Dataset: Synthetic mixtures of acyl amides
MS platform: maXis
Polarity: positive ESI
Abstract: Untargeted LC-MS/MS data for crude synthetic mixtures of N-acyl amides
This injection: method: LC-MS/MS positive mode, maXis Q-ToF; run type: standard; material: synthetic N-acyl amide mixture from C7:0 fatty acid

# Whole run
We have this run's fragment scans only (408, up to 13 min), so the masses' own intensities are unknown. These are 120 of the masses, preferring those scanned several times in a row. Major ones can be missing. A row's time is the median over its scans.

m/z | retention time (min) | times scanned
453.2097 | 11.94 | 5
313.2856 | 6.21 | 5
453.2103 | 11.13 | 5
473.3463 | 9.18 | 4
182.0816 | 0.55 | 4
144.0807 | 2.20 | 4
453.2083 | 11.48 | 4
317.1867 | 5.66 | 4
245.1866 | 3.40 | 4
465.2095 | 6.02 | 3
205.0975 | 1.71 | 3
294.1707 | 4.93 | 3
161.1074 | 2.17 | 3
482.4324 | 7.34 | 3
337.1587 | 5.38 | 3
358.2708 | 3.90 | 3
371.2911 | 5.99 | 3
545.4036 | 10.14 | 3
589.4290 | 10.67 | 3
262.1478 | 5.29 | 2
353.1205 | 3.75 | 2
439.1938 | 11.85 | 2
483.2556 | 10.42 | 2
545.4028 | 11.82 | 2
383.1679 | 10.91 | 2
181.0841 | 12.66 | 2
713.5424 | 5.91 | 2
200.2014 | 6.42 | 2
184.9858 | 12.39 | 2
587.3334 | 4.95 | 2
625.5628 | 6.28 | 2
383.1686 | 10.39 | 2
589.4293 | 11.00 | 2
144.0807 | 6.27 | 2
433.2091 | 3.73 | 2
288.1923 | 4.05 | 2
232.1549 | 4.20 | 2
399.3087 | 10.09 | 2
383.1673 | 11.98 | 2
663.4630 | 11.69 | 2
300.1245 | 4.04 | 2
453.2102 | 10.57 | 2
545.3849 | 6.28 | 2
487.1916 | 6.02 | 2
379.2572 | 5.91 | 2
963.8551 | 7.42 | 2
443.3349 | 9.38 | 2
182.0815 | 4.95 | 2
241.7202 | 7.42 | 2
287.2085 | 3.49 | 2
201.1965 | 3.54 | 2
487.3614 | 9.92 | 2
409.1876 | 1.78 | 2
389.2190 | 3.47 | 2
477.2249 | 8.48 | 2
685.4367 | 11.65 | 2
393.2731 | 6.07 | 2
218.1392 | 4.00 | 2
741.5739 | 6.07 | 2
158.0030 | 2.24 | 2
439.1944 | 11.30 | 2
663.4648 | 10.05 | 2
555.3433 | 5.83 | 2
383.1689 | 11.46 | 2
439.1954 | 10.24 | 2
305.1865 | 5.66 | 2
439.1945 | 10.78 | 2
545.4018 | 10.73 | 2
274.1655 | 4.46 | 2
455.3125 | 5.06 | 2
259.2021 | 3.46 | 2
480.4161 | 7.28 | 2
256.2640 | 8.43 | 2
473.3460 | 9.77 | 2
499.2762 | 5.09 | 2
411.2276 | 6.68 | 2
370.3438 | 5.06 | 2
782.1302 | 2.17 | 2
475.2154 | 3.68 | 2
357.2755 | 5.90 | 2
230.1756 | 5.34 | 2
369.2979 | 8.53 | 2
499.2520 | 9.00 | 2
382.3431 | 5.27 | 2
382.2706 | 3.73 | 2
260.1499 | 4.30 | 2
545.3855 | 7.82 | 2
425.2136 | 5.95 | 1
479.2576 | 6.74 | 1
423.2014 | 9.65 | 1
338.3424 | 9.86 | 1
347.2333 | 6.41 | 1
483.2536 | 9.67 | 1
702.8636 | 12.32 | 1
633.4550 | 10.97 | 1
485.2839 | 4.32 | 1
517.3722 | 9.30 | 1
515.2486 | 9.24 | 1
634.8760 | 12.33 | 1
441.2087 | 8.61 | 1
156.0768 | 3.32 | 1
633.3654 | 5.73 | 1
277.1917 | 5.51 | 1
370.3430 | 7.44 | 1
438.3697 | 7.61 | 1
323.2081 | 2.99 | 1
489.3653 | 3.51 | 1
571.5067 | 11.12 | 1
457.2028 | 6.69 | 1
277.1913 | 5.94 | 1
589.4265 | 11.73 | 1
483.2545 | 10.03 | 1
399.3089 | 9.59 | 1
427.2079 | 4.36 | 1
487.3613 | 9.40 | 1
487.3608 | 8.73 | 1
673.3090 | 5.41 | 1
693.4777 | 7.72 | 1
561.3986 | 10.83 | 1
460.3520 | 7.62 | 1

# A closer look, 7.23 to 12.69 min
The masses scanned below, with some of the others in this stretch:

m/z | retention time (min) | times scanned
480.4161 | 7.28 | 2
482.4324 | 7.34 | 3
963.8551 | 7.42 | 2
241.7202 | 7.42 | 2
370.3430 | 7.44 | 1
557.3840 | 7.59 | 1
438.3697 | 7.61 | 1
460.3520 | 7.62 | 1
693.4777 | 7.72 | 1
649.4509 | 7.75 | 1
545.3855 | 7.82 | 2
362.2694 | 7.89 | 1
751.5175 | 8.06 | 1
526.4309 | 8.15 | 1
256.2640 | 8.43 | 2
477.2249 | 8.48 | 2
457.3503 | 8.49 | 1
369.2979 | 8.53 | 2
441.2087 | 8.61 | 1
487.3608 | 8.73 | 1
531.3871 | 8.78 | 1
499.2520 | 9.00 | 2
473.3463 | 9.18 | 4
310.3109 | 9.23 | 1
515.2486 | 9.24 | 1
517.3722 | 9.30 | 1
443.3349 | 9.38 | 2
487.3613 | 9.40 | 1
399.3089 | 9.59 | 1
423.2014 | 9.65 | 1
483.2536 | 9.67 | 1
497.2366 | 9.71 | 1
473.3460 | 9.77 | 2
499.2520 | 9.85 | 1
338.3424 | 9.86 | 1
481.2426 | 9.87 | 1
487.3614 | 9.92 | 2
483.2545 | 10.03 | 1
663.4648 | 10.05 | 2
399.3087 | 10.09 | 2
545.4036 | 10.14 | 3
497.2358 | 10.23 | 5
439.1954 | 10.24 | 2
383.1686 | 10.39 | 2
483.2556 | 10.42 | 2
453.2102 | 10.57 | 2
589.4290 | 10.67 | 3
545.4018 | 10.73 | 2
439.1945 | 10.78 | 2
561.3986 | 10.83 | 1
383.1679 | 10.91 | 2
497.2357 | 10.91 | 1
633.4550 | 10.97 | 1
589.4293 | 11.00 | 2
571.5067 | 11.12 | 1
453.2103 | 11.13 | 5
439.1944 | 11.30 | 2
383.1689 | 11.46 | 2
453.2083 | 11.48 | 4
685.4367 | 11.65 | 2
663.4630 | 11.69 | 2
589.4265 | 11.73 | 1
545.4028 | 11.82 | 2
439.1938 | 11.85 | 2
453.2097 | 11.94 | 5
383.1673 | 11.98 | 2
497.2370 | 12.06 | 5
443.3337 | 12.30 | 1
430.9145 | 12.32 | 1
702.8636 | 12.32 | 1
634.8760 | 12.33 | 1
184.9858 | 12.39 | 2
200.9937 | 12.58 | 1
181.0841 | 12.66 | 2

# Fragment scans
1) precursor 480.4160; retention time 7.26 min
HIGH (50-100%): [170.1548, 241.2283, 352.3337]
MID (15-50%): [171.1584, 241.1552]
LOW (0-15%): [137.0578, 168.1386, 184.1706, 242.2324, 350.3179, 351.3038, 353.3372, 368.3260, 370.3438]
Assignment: By mass alone: 168.1386 C10H18NO+.

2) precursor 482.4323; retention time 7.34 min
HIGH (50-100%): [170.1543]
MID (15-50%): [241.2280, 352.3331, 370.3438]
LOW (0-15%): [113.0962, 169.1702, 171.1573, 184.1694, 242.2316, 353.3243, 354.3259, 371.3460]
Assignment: Best ion formula, uncertain: C28H56N3O3+. Another ion of the same compound would help confirm this.
Assigned peaks: m/z 170.1543 C10H20NO+; m/z 184.1694 C11H22NO+; m/z 241.2280 C14H29N2O+; m/z 352.3331 C21H42N3O+; m/z 370.3438 C21H44N3O2+

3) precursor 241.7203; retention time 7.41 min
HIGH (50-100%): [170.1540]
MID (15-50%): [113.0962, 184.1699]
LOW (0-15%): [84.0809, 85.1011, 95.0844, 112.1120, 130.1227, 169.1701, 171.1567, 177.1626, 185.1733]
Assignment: No annotation.

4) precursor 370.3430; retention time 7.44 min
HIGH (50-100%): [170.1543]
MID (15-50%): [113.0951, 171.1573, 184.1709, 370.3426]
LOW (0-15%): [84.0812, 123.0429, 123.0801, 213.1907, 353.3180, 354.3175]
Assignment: C21H44N3O2+; most likely C21H43N3O2 as [M+H]+. No structure assigned.
Assigned peaks: m/z 84.0812 C5H10N+; m/z 123.0801 C8H11O+; m/z 170.1543 C10H20NO+; m/z 370.3426 C21H44N3O2+ precursor
Chance of each structure for C21H43N3O2 [M+H]+: 0.14 CCCCCCC(=O)NCCCCNCCCNC(=O)CCCCCC (in silico); 0.86 none of these

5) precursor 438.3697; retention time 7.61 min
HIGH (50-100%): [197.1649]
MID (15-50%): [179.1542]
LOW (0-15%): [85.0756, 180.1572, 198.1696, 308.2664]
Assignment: Tentative formulas, best first: C25H48N3O3+, score 0.36.

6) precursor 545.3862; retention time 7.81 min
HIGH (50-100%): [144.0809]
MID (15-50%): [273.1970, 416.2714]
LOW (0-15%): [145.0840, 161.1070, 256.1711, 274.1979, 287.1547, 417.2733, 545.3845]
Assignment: Level 4: C34H49N4O2+.
Assigned peaks: m/z 144.0809 C10H10N+; m/z 161.1070 C10H13N2+; m/z 273.1970 C17H25N2O+; m/z 287.1547 C20H19N2+; m/z 416.2714 C29H36O2+•; m/z 545.3845 C34H49N4O2+ precursor

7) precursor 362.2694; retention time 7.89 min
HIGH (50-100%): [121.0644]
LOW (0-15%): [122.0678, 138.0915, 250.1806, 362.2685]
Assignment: C22H36NO3+; most likely C22H35NO3 as [M+H]+. No structure assigned.
Assigned peaks: m/z 121.0644 C8H9O+; m/z 138.0915 C8H12NO+; m/z 250.1806 C15H24NO2+; m/z 362.2685 C22H36NO3+ precursor

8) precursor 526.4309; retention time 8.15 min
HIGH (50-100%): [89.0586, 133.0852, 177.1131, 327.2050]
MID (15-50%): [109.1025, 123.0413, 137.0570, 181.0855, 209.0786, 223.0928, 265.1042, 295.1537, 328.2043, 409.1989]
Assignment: The ion is C27H60NO8+. This scan alone may not settle the call.

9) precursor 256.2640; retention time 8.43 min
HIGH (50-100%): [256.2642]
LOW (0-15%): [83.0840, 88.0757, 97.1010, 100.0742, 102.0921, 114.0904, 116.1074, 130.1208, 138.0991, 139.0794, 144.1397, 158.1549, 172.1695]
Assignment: Likely Palmitamide, CCCCCCCCCCCCCCCC(N)=O or a close isomer (C16H33NO, [M+H]+).
Assigned peaks: m/z 88.0757 C4H10NO+; m/z 97.1010 C7H13+; m/z 102.0921 C5H12NO+; m/z 116.1074 C6H14NO+; m/z 158.1549 C9H20NO+ (loss of C7H14); m/z 172.1695 C10H22NO+ (loss of C6H12); m/z 256.2642 C16H34NO+ precursor

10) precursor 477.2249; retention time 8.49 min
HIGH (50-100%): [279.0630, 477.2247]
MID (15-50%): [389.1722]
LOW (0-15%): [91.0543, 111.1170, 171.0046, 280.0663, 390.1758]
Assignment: [M+Na]+ of C27H34O6; a weak lead is CC(C)C(=O)OCC(C)(C)C(OC(=O)c1ccccc1C(=O)OCc1ccccc1)C(C)C or something close to it. Likely class: Benzene and substituted derivatives.
Assigned peaks: m/z 91.0543 C7H7+; m/z 111.1170 C8H15+; m/z 279.0630 C15H12NaO4+; m/z 389.1722 C23H26NaO4+ (loss of C4H8O2); m/z 477.2247 C27H34NaO6+ precursor

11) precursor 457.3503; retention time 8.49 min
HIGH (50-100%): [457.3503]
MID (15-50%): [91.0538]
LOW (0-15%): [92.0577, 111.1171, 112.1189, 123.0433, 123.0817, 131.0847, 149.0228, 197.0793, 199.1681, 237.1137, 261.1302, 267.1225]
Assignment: By mass alone: 111.1171 C8H15+, 91.0538 C7H7+. Commonly read as 91.0538 (benzyl or tropylium), though other structures fit.

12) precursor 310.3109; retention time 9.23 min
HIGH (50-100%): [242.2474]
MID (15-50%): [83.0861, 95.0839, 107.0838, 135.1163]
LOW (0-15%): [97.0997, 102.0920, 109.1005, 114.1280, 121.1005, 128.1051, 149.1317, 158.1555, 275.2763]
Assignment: C20H40NO+; most likely C20H39NO as [M+H]+. No structure assigned.
Assigned peaks: m/z 83.0861 C6H11+; m/z 102.0920 C5H12NO+; m/z 109.1005 C8H13+; m/z 114.1280 C7H16N+; m/z 121.1005 C9H13+; m/z 135.1163 C10H15+; m/z 149.1317 C11H17+; m/z 242.2474 C15H32NO+ (loss of C5H8)

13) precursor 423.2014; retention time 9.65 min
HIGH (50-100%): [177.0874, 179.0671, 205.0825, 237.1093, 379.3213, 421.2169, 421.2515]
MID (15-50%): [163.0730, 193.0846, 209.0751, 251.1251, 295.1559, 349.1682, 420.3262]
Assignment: Best ion formula, uncertain: C20H32NaO8+. This scan alone may not settle the call.

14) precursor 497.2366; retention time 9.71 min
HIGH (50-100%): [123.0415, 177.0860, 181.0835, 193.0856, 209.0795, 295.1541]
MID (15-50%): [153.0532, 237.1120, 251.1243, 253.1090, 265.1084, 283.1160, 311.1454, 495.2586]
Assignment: No annotation.

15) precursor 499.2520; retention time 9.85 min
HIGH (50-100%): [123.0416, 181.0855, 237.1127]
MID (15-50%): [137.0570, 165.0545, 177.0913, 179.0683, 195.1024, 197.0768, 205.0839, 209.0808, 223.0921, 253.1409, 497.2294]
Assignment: Unknown.

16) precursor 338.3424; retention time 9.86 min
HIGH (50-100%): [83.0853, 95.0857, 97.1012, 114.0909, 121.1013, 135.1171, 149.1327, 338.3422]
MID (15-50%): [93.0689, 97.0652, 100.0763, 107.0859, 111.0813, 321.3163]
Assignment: C22H44NO+; most likely C22H43NO as [M+H]+. No structure assigned. Likely class: Fatty Acyls.
Assigned peaks: m/z 83.0853 C6H11+; m/z 95.0857 C7H11+; m/z 97.0652 C6H9O+; m/z 97.1012 C7H13+; m/z 100.0763 C5H10NO+; m/z 107.0859 C8H11+; m/z 111.0813 C7H11O+; m/z 114.0909 C6H12NO+; m/z 121.1013 C9H13+; m/z 135.1171 C10H15+; m/z 149.1327 C11H17+; m/z 338.3422 C22H44NO+ precursor

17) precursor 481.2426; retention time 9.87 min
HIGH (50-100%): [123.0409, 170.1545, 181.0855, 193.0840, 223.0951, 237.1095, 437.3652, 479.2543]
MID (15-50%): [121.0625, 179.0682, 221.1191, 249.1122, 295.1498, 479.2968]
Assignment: By mass alone: 170.1545 C10H20NO+.

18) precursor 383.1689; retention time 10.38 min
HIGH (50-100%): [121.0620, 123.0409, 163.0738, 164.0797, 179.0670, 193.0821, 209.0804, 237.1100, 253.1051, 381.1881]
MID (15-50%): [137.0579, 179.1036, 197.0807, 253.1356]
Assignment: C17H28NaO8+; most likely C17H28O8 as [M+Na]+. No structure assigned.
Assigned peaks: m/z 121.0620 C6H10NaO+; m/z 137.0579 C6H10NaO2+; m/z 163.0738 C8H12NaO2+; m/z 179.0670 C8H12NaO3+; m/z 179.1036 C9H16NaO2+; m/z 197.0807 C10H13O4+; m/z 209.0804 C11H13O4+; m/z 237.1100 C11H18NaO4+; m/z 253.1051 C11H18NaO5+

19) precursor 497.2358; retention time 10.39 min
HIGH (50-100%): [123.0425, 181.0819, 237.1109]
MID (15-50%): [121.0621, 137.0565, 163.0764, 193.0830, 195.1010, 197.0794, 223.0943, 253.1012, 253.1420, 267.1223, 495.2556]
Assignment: Best ion formula, uncertain: C23H38NaO10+. This scan alone may not settle the call.
Assigned peaks: m/z 121.0621 C6H10NaO+; m/z 137.0565 C6H10NaO2+; m/z 163.0764 C10H11O2+; m/z 193.0830 C9H14NaO3+; m/z 195.1010 C11H15O3+; m/z 197.0794 C8H14NaO4+; m/z 223.0943 C10H16NaO4+; m/z 253.1012 C20H13+; m/z 253.1420 C12H22NaO4+; m/z 267.1223 C14H19O5+

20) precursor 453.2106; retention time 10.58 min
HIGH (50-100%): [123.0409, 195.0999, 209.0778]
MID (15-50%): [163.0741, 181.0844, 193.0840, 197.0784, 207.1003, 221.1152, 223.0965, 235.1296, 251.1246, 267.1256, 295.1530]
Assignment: Best ion formula, uncertain: C21H34NaO9+. This scan alone may not settle the call.
Assigned peaks: m/z 181.0844 C8H14NaO3+; m/z 193.0840 C9H14NaO3+; m/z 195.0999 C9H16NaO3+; m/z 197.0784 C8H14NaO4+; m/z 209.0778 C9H14NaO4+; m/z 221.1152 C11H18NaO3+; m/z 223.0965 C12H15O4+; m/z 235.1296 C12H20NaO3+; m/z 251.1246 C12H20NaO4+

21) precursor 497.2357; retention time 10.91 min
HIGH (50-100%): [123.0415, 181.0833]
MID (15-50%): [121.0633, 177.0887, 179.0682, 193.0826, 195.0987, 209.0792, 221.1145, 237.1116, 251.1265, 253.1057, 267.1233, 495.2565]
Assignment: C23H38NaO10+; most likely C23H38O10 as [M+Na]+. No structure assigned. This scan alone may not settle the call.
Assigned peaks: m/z 121.0633 C6H10NaO+; m/z 177.0887 C9H14NaO2+; m/z 179.0682 C8H12NaO3+; m/z 181.0833 C8H14NaO3+; m/z 195.0987 C9H16NaO3+; m/z 209.0792 C9H14NaO4+; m/z 221.1145 C11H18NaO3+; m/z 237.1116 C13H17O4+; m/z 251.1265 C12H20NaO4+; m/z 253.1057 C11H18NaO5+; m/z 267.1233 C14H19O5+

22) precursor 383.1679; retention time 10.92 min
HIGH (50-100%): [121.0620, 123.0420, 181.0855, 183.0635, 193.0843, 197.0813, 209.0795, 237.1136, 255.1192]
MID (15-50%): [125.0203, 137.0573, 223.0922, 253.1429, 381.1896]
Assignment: C17H28NaO8+; most likely C17H28O8 as [M+Na]+. No structure assigned.
Assigned peaks: m/z 121.0620 C6H10NaO+; m/z 125.0203 C4H6NaO3+; m/z 137.0573 C6H10NaO2+; m/z 181.0855 C10H13O3+; m/z 183.0635 C7H12NaO4+; m/z 193.0843 C9H14NaO3+; m/z 197.0813 C10H13O4+; m/z 253.1429 C14H21O4+

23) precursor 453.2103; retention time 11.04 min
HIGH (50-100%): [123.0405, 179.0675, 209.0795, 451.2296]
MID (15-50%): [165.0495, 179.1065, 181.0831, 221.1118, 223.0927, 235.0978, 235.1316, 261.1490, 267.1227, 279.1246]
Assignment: Best ion formula, uncertain: C21H34NaO9+.

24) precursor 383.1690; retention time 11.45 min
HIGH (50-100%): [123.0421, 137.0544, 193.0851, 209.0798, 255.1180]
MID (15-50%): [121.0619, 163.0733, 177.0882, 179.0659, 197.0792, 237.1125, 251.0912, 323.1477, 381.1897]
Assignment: C17H28NaO8+; most likely C17H28O8 as [M+Na]+. No structure assigned.

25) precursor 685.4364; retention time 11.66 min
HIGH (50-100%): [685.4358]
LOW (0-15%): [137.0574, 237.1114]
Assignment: The ion is C42H63NaO4P+. Another ion of the same compound would help confirm this.

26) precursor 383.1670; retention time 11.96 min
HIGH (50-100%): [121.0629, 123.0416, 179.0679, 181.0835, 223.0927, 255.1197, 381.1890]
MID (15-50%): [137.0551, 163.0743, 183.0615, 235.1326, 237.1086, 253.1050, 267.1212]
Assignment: Best ion formula, uncertain: C17H28NaO8+.
Assigned peaks: m/z 121.0629 C6H10NaO+; m/z 179.0679 C8H12NaO3+; m/z 181.0835 C8H14NaO3+; m/z 235.1326 C14H19O3+; m/z 253.1050 C11H18NaO5+; m/z 255.1197 C11H20NaO5+; m/z 267.1212 C12H20NaO5+

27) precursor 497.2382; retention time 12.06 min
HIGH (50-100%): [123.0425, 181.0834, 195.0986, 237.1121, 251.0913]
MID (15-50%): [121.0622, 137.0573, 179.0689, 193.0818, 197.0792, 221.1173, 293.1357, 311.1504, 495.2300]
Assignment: C23H38NaO10+; most likely C23H38O10 as [M+Na]+. No structure assigned. This scan alone may not settle the call.
Assigned peaks: m/z 121.0622 C6H10NaO+; m/z 137.0573 C6H10NaO2+; m/z 179.0689 C8H12NaO3+; m/z 181.0834 C8H14NaO3+; m/z 195.0986 C9H16NaO3+; m/z 197.0792 C8H14NaO4+; m/z 221.1173 C13H17O3+; m/z 237.1121 C13H17O4+; m/z 251.0913 C13H15O5+; m/z 293.1357 C14H22NaO5+

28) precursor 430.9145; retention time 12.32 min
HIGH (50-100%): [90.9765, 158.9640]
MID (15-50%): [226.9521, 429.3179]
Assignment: Reads as salt cluster ion.

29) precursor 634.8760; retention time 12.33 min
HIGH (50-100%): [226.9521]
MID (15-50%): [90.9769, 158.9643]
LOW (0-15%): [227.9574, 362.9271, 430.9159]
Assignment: Reads as salt cluster ion.

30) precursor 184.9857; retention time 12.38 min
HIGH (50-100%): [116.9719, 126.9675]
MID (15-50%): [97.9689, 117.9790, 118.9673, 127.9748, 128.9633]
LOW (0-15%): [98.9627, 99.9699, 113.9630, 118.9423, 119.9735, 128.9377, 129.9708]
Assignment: Reads as inorganic or metal-containing ion.

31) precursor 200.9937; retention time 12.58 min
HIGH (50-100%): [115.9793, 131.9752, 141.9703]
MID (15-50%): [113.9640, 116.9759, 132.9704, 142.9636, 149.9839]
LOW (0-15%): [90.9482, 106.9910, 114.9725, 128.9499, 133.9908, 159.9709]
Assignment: Reads as inorganic or metal-containing ion.

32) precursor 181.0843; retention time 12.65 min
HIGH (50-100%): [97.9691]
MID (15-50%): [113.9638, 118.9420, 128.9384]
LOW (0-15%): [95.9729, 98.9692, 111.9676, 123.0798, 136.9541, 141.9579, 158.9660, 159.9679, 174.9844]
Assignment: Reads as inorganic or metal-containing ion.

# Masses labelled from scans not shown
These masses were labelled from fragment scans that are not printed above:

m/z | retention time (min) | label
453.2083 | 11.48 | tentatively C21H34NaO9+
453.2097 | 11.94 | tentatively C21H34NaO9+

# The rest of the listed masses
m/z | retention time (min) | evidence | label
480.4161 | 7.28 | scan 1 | unknown
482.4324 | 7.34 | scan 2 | tentatively C28H56N3O3+
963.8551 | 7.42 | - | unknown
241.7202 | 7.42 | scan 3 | unknown
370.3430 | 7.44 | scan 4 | probably C21H43N3O2 [M+H]+
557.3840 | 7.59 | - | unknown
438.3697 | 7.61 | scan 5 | unknown
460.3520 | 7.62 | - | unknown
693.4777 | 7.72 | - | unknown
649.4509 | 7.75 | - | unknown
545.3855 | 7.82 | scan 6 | C34H49N4O2+
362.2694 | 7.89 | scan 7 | probably C22H35NO3 [M+H]+
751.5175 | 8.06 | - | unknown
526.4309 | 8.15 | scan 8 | probably C27H60NO8+
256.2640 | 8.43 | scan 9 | likely Palmitamide or an isomer, C16H33NO [M+H]+, usually a lab contaminant
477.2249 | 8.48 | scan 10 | tentatively CC(C)C(=O)OCC(C)(C)C(OC(=O)c1ccccc1C(=O)OCc1ccccc1)C(C)C or an isomer, C27H34O6 [M+Na]+, usually a lab contaminant
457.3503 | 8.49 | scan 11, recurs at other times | unknown (perhaps background, or a peak's tail)
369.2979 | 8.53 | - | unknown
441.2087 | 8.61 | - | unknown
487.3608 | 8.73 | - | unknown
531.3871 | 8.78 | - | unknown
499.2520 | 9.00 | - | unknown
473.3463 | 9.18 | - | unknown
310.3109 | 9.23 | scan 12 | probably C20H39NO [M+H]+
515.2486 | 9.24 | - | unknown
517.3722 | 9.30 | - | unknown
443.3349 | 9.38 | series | probably an ethoxylated polymer, one of a series 44.026 Da apart in neutral mass
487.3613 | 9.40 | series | probably an ethoxylated polymer, one of a series 44.026 Da apart in neutral mass
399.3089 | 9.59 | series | probably an ethoxylated polymer, one of a series 44.026 Da apart in neutral mass
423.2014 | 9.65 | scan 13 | tentatively C20H32NaO8+
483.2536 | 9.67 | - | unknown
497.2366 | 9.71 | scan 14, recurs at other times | unknown (perhaps background, or a peak's tail)
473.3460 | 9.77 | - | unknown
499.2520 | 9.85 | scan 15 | unknown
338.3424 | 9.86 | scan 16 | probably C22H43NO [M+H]+
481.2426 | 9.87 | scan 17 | unknown
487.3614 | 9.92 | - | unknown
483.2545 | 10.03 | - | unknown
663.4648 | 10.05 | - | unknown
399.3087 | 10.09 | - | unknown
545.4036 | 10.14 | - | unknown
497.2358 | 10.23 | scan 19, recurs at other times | tentatively C23H38NaO10+ (perhaps background, or a peak's tail)
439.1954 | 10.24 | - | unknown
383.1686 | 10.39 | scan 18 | probably C17H28O8 [M+Na]+
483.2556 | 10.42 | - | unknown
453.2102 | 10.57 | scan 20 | tentatively C21H34NaO9+
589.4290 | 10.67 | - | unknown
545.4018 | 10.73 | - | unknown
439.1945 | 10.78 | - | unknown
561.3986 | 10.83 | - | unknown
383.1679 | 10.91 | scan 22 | probably C17H28O8 [M+Na]+
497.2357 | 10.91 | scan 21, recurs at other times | probably C23H38O10 [M+Na]+ (perhaps background, or a peak's tail)
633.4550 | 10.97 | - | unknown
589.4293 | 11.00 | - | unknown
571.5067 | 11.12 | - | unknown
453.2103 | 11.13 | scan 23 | tentatively C21H34NaO9+
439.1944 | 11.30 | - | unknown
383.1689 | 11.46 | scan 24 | probably C17H28O8 [M+Na]+
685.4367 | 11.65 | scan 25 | probably C42H63NaO4P+
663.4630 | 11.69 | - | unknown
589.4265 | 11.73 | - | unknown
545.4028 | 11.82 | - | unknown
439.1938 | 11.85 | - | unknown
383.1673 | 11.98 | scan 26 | tentatively C17H28NaO8+
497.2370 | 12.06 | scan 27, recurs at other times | probably C23H38O10 [M+Na]+ (perhaps background, or a peak's tail)
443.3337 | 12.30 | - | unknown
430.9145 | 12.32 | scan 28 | probably a salt cluster ion
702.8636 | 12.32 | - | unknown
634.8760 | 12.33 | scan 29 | probably a salt cluster ion
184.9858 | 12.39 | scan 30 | probably an inorganic or metal-containing ion
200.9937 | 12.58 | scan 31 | probably an inorganic or metal-containing ion
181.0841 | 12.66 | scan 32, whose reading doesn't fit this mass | unknown